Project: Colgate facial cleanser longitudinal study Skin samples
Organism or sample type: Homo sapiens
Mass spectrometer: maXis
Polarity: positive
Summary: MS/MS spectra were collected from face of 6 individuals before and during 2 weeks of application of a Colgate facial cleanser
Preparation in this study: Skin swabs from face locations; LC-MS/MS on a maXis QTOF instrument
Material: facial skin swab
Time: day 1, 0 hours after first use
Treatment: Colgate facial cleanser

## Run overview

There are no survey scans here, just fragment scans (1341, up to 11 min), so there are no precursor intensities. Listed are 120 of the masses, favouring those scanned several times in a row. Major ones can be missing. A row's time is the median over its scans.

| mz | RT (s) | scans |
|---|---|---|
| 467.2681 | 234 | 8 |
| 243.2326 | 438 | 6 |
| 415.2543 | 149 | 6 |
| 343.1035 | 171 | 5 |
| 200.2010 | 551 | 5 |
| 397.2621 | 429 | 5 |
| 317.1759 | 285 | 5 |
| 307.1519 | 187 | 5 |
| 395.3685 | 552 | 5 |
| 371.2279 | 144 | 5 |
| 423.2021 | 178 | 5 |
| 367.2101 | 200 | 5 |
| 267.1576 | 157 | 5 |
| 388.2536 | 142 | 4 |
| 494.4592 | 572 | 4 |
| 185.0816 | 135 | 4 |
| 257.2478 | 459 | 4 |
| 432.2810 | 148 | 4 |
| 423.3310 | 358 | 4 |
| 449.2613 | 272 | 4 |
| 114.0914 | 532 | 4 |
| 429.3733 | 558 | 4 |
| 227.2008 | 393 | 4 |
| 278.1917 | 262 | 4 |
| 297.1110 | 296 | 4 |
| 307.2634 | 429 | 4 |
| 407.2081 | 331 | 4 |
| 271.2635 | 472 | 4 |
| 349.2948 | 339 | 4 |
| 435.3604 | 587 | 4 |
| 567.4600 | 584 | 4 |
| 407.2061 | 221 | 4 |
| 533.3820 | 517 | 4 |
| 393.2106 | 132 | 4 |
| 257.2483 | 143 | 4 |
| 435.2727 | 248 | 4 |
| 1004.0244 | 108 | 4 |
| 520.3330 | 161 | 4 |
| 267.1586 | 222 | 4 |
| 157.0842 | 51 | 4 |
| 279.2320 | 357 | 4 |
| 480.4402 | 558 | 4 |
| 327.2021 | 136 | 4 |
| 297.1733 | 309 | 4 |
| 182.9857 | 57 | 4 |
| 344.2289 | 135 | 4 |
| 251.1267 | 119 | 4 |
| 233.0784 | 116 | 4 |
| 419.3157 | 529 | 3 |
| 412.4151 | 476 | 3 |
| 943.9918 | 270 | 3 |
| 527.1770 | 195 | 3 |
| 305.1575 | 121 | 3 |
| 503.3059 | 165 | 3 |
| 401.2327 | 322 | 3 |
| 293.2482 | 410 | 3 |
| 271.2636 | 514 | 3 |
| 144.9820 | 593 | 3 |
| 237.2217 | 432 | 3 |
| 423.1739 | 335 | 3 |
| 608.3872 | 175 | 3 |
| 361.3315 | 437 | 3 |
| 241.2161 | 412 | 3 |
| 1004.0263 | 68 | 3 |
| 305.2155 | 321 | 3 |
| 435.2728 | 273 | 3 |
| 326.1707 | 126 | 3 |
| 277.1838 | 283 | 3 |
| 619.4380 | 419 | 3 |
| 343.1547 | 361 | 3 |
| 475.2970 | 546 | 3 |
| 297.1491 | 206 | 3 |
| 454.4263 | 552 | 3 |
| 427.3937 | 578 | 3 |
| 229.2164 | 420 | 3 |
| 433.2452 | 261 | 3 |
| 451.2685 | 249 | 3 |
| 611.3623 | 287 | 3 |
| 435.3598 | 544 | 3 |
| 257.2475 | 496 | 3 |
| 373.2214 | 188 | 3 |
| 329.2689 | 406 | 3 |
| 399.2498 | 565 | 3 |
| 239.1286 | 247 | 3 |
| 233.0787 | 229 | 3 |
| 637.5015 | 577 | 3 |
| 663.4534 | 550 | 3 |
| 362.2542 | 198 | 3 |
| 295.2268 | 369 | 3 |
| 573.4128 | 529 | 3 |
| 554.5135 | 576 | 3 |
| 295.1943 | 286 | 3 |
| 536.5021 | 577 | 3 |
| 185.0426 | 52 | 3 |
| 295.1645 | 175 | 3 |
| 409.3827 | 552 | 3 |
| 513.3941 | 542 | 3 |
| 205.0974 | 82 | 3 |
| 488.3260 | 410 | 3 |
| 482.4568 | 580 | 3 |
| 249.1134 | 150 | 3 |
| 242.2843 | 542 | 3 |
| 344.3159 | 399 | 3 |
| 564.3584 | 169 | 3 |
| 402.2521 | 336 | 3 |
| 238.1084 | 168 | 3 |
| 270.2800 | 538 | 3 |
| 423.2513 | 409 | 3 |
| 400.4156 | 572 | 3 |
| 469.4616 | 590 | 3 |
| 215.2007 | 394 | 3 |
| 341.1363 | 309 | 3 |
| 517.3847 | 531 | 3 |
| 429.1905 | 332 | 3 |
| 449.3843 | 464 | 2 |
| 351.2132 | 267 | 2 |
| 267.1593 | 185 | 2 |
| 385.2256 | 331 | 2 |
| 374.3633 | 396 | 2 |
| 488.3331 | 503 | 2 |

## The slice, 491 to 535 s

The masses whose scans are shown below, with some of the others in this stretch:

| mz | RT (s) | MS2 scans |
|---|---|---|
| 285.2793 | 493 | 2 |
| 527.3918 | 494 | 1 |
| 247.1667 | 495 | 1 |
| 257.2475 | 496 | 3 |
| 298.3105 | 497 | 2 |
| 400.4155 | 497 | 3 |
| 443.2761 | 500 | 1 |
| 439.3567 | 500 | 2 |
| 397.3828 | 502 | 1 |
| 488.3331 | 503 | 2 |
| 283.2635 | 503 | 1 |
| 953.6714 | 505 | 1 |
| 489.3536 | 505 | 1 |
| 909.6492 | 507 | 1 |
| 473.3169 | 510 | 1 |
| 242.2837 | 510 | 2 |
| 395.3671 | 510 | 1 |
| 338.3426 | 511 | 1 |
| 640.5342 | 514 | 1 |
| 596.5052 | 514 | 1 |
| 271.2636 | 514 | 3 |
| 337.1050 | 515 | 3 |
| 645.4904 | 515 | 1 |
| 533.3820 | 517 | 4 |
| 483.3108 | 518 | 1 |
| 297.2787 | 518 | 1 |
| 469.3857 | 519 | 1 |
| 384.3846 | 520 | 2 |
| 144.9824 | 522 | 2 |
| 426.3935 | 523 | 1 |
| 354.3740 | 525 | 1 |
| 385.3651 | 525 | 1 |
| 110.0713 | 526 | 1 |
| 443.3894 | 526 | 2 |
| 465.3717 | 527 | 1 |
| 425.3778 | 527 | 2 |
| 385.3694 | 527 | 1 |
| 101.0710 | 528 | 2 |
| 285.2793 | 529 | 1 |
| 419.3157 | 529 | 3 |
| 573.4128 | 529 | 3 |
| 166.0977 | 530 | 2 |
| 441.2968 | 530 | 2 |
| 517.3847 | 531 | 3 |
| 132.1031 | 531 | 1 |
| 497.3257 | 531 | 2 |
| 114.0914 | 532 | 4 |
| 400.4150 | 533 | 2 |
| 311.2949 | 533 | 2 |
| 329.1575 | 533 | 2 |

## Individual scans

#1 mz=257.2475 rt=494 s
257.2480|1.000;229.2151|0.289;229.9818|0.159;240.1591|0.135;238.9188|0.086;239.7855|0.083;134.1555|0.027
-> [M+H]+ of C16H32O2; a weak lead is Ethyl myristate, CCCCCCCCCCCCCC(=O)OCC or something close to it.

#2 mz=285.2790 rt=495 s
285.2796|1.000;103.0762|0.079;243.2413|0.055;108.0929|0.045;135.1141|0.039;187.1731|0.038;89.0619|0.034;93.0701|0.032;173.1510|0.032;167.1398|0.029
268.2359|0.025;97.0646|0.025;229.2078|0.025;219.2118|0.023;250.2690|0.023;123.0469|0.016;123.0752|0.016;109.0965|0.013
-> Ion C18H37O2+, likely [M+H]+ of C18H36O2; structure open.

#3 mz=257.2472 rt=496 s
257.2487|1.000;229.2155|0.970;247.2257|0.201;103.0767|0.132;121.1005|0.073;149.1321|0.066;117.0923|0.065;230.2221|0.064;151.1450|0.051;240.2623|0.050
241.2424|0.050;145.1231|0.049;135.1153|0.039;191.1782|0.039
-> [M+H]+ of C16H32O2; a weak lead is Ethyl myristate, CCCCCCCCCCCCCC(=O)OCC or something close to it. Estimated probability 0.68. Likely class: Fatty Acyls.
Peak formulas, by exact mass:
- m/z 257.2487 C16H33O2+ (precursor)
- m/z 229.2155 C14H29O2+ (loss of C2H4)
- m/z 191.1782 C14H23+
- m/z 145.1231 C8H17O2+
- m/z 135.1153 C10H15+
- m/z 121.1005 C9H13+

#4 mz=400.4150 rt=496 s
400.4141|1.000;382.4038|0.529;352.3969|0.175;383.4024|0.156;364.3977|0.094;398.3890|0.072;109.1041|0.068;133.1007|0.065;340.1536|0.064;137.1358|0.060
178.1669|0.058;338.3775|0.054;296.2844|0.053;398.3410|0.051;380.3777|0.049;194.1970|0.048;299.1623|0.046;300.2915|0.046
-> Ion formula probably C25H54NO2+.

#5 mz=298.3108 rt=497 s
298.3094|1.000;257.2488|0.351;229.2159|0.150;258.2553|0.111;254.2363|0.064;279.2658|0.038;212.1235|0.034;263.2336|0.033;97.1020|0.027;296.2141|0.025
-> Ion formula probably C19H40NO+.

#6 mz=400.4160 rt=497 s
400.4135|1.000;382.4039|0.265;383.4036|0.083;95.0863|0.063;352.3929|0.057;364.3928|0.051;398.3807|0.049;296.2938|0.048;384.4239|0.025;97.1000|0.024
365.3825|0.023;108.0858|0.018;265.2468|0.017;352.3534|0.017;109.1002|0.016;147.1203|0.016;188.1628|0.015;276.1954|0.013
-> Ion formula probably C25H54NO2+. This scan alone may not settle the call. Estimated probability 0.85.
Peak formulas, by exact mass:
- m/z 400.4135 C25H54NO2+ (precursor)
- m/z 382.4039 C25H52NO+ (loss of H2O)
- m/z 364.3928 C25H50N+ (loss of 2 H2O)
- m/z 352.3929 C24H50N+ (loss of CH4O2)
- m/z 188.1628 C10H22NO2+
- m/z 109.1002 C8H13+
- m/z 97.1000 C7H13+
- m/z 95.0863 C7H11+

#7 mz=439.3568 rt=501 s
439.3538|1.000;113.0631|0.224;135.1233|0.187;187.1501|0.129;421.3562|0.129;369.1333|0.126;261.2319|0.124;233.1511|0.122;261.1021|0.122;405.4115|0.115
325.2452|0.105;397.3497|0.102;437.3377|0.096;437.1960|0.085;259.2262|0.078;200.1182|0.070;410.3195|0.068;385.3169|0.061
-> Ion formula probably C30H47O2+. This scan alone may not settle the call. Much of the strong signal is not assigned to this ion.

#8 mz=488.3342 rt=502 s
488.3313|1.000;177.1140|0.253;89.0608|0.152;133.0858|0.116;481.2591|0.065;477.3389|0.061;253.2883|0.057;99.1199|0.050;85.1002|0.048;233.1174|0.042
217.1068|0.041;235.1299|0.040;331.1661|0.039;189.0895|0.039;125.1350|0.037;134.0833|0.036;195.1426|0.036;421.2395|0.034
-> By mass alone: 89.0608 C4H9O2+, 85.1002 C6H13+. Commonly read as 89.0608 (polyethylene glycol unit), though other structures fit.

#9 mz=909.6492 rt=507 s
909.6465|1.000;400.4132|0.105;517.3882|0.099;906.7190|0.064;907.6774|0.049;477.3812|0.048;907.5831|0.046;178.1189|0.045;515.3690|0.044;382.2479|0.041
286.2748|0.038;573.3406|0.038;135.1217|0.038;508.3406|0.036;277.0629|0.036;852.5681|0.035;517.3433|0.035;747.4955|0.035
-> Not annotated.

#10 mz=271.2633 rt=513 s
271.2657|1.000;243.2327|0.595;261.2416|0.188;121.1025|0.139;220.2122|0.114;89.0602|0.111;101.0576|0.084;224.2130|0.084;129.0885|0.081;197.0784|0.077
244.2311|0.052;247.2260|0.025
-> Neutral losses: C2H4 to 243.2327. By mass alone: 89.0602 C4H9O2+. Commonly read as 89.0602 (polyethylene glycol unit), though other structures fit.

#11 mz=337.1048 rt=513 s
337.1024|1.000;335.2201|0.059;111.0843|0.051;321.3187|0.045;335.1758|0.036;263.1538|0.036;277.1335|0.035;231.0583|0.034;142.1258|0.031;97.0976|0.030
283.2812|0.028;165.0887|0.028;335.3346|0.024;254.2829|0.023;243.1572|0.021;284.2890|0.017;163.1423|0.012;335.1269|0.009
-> Ion formula probably C18H18NaO5+. This scan alone may not settle the call.

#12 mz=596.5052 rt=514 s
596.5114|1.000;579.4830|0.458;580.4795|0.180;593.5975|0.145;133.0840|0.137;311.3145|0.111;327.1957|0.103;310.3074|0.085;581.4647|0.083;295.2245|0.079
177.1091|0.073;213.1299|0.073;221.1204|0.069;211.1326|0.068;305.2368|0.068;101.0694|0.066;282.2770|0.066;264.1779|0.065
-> Ion formula probably C32H70NO8+. This scan alone may not settle the call.

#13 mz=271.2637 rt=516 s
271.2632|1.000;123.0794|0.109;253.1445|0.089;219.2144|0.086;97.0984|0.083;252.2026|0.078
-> Ion formula probably C17H35O2+. This scan alone may not settle the call.

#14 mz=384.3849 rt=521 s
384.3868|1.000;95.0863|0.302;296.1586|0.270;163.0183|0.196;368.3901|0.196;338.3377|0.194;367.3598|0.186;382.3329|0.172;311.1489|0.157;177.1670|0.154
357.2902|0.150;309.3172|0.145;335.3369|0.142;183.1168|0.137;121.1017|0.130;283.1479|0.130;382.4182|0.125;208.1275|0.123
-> Neutral losses: NH3 to 367.3598. By mass alone: 121.1017 C9H13+, 95.0863 C7H11+.

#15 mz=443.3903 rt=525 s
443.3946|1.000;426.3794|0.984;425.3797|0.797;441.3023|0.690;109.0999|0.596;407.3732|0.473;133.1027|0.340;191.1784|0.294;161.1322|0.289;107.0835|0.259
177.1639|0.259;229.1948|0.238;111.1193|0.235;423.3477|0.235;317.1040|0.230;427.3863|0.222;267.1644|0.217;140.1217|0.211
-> Neutral losses: H2O to 425.3797. By mass alone: 161.1322 C12H17+.

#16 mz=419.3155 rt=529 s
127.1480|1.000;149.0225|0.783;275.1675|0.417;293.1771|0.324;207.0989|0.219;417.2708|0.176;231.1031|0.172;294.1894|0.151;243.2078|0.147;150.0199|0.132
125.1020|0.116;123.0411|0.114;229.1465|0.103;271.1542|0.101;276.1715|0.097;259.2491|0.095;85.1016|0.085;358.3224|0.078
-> Ion formula C26H43O4+; adduct and structure open. This scan alone may not settle the call.

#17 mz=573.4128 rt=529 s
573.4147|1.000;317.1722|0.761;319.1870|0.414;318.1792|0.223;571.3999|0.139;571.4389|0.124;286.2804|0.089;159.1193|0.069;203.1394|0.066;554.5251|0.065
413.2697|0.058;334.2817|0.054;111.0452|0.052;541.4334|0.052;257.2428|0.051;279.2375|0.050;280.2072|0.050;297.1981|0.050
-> Ion formula probably C35H57O6+.

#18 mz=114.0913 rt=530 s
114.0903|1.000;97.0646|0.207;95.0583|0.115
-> Ion formula probably C6H12NO+. This scan alone may not settle the call. Estimated probability 0.90.
Peak formulas, by exact mass:
- m/z 114.0903 C6H12NO+ (precursor)
- m/z 97.0646 C6H9O+ (loss of NH3)

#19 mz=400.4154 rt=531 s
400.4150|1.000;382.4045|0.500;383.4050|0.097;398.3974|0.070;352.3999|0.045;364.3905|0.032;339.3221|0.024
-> Ion formula probably C25H54NO2+. Estimated probability 0.68.
Peak formulas, by exact mass:
- m/z 400.4150 C25H54NO2+ (precursor)
- m/z 382.4045 C25H52NO+ (loss of H2O)
- m/z 364.3905 C25H50N+ (loss of 2 H2O)

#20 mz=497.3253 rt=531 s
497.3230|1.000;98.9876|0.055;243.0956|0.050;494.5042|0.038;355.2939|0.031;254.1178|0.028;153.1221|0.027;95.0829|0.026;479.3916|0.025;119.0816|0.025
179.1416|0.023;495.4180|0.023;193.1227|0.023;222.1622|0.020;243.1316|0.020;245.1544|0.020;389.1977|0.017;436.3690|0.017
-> Ion formula probably C31H45O5+. This scan alone may not settle the call.

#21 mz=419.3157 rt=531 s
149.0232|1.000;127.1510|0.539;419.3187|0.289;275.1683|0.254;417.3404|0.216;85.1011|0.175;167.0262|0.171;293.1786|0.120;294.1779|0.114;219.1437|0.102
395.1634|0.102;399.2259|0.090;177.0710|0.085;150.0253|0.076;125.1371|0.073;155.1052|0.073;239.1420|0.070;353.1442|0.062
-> Ion formula C26H43O4+; adduct and structure open. This scan alone may not settle the call.

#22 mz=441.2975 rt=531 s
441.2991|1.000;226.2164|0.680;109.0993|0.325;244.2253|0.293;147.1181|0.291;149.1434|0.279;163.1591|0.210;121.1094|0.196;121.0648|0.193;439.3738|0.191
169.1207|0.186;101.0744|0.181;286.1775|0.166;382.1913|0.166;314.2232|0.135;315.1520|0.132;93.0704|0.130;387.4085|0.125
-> Ion formula C26H42NaO4+; adduct and structure open. This ion alone may not settle the call.

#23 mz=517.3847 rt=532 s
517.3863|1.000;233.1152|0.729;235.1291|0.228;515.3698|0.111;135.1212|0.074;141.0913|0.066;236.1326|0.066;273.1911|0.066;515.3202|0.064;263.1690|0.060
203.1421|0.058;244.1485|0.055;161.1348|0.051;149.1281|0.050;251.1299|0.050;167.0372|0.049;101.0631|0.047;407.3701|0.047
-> Ion C30H54NaO5+, likely [M+Na]+ of C30H54O5; structure open. This scan alone may not settle the call. Estimated probability 0.82.
Peak formulas, by exact mass:
- m/z 517.3863 C30H54NaO5+ (precursor)
- m/z 235.1291 C12H20NaO3+
- m/z 203.1421 C14H19O+
- m/z 141.0913 C8H13O2+

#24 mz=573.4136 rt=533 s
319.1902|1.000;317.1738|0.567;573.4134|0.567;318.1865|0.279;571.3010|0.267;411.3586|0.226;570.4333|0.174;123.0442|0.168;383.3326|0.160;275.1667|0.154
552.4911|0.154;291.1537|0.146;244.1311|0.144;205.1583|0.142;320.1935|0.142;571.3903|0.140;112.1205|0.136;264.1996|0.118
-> Ion formula probably C35H57O6+.

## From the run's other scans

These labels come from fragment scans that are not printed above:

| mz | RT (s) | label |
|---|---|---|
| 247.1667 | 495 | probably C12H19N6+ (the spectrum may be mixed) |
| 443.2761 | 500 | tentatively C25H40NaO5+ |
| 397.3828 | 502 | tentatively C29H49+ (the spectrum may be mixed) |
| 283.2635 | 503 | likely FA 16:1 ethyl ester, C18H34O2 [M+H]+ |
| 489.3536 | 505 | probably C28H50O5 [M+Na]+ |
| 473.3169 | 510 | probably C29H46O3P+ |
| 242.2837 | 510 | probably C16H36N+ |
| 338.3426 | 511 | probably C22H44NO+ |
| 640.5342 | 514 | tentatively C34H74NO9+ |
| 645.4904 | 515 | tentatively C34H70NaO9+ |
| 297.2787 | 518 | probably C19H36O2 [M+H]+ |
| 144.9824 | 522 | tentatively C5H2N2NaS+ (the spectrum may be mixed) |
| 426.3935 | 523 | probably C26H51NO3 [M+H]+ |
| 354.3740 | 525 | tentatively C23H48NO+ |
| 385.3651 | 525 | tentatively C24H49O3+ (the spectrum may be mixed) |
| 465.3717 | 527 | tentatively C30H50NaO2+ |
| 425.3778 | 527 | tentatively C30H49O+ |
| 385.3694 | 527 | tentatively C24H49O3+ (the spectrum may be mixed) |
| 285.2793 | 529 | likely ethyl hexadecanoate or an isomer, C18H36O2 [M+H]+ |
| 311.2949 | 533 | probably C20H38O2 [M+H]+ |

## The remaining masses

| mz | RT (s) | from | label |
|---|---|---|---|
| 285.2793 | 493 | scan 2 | probably C18H36O2 [M+H]+ |
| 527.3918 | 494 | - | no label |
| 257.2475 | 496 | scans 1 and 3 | tentatively Ethyl myristate or an isomer, C16H32O2 [M+H]+ |
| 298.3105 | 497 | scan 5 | tentatively C19H40NO+ |
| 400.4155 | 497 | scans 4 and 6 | tentatively C25H54NO2+ |
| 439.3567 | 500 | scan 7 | tentatively C30H47O2+ (the spectrum may be mixed) |
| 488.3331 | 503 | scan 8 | no label |
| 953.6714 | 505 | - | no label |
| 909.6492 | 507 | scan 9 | no label |
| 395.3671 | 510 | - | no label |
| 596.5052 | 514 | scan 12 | tentatively C32H70NO8+ |
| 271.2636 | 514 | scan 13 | tentatively C17H35O2+ |
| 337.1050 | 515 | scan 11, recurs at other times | tentatively C18H18NaO5+ (perhaps background, or a peak's tail) |
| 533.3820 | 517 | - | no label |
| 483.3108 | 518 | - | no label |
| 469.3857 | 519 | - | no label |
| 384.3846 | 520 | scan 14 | no label |
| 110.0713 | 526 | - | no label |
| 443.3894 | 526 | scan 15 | no label |
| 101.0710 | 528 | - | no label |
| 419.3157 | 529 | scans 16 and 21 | probably C26H43O4+ |
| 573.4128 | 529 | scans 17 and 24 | tentatively C35H57O6+ |
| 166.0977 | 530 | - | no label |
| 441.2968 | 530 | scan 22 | probably C26H42NaO4+ |
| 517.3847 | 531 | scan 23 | probably C30H54O5 [M+Na]+ |
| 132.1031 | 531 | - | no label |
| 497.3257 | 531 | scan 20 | tentatively C31H45O5+ |
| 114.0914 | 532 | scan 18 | tentatively C6H12NO+ |
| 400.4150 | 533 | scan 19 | tentatively C25H54NO2+ |
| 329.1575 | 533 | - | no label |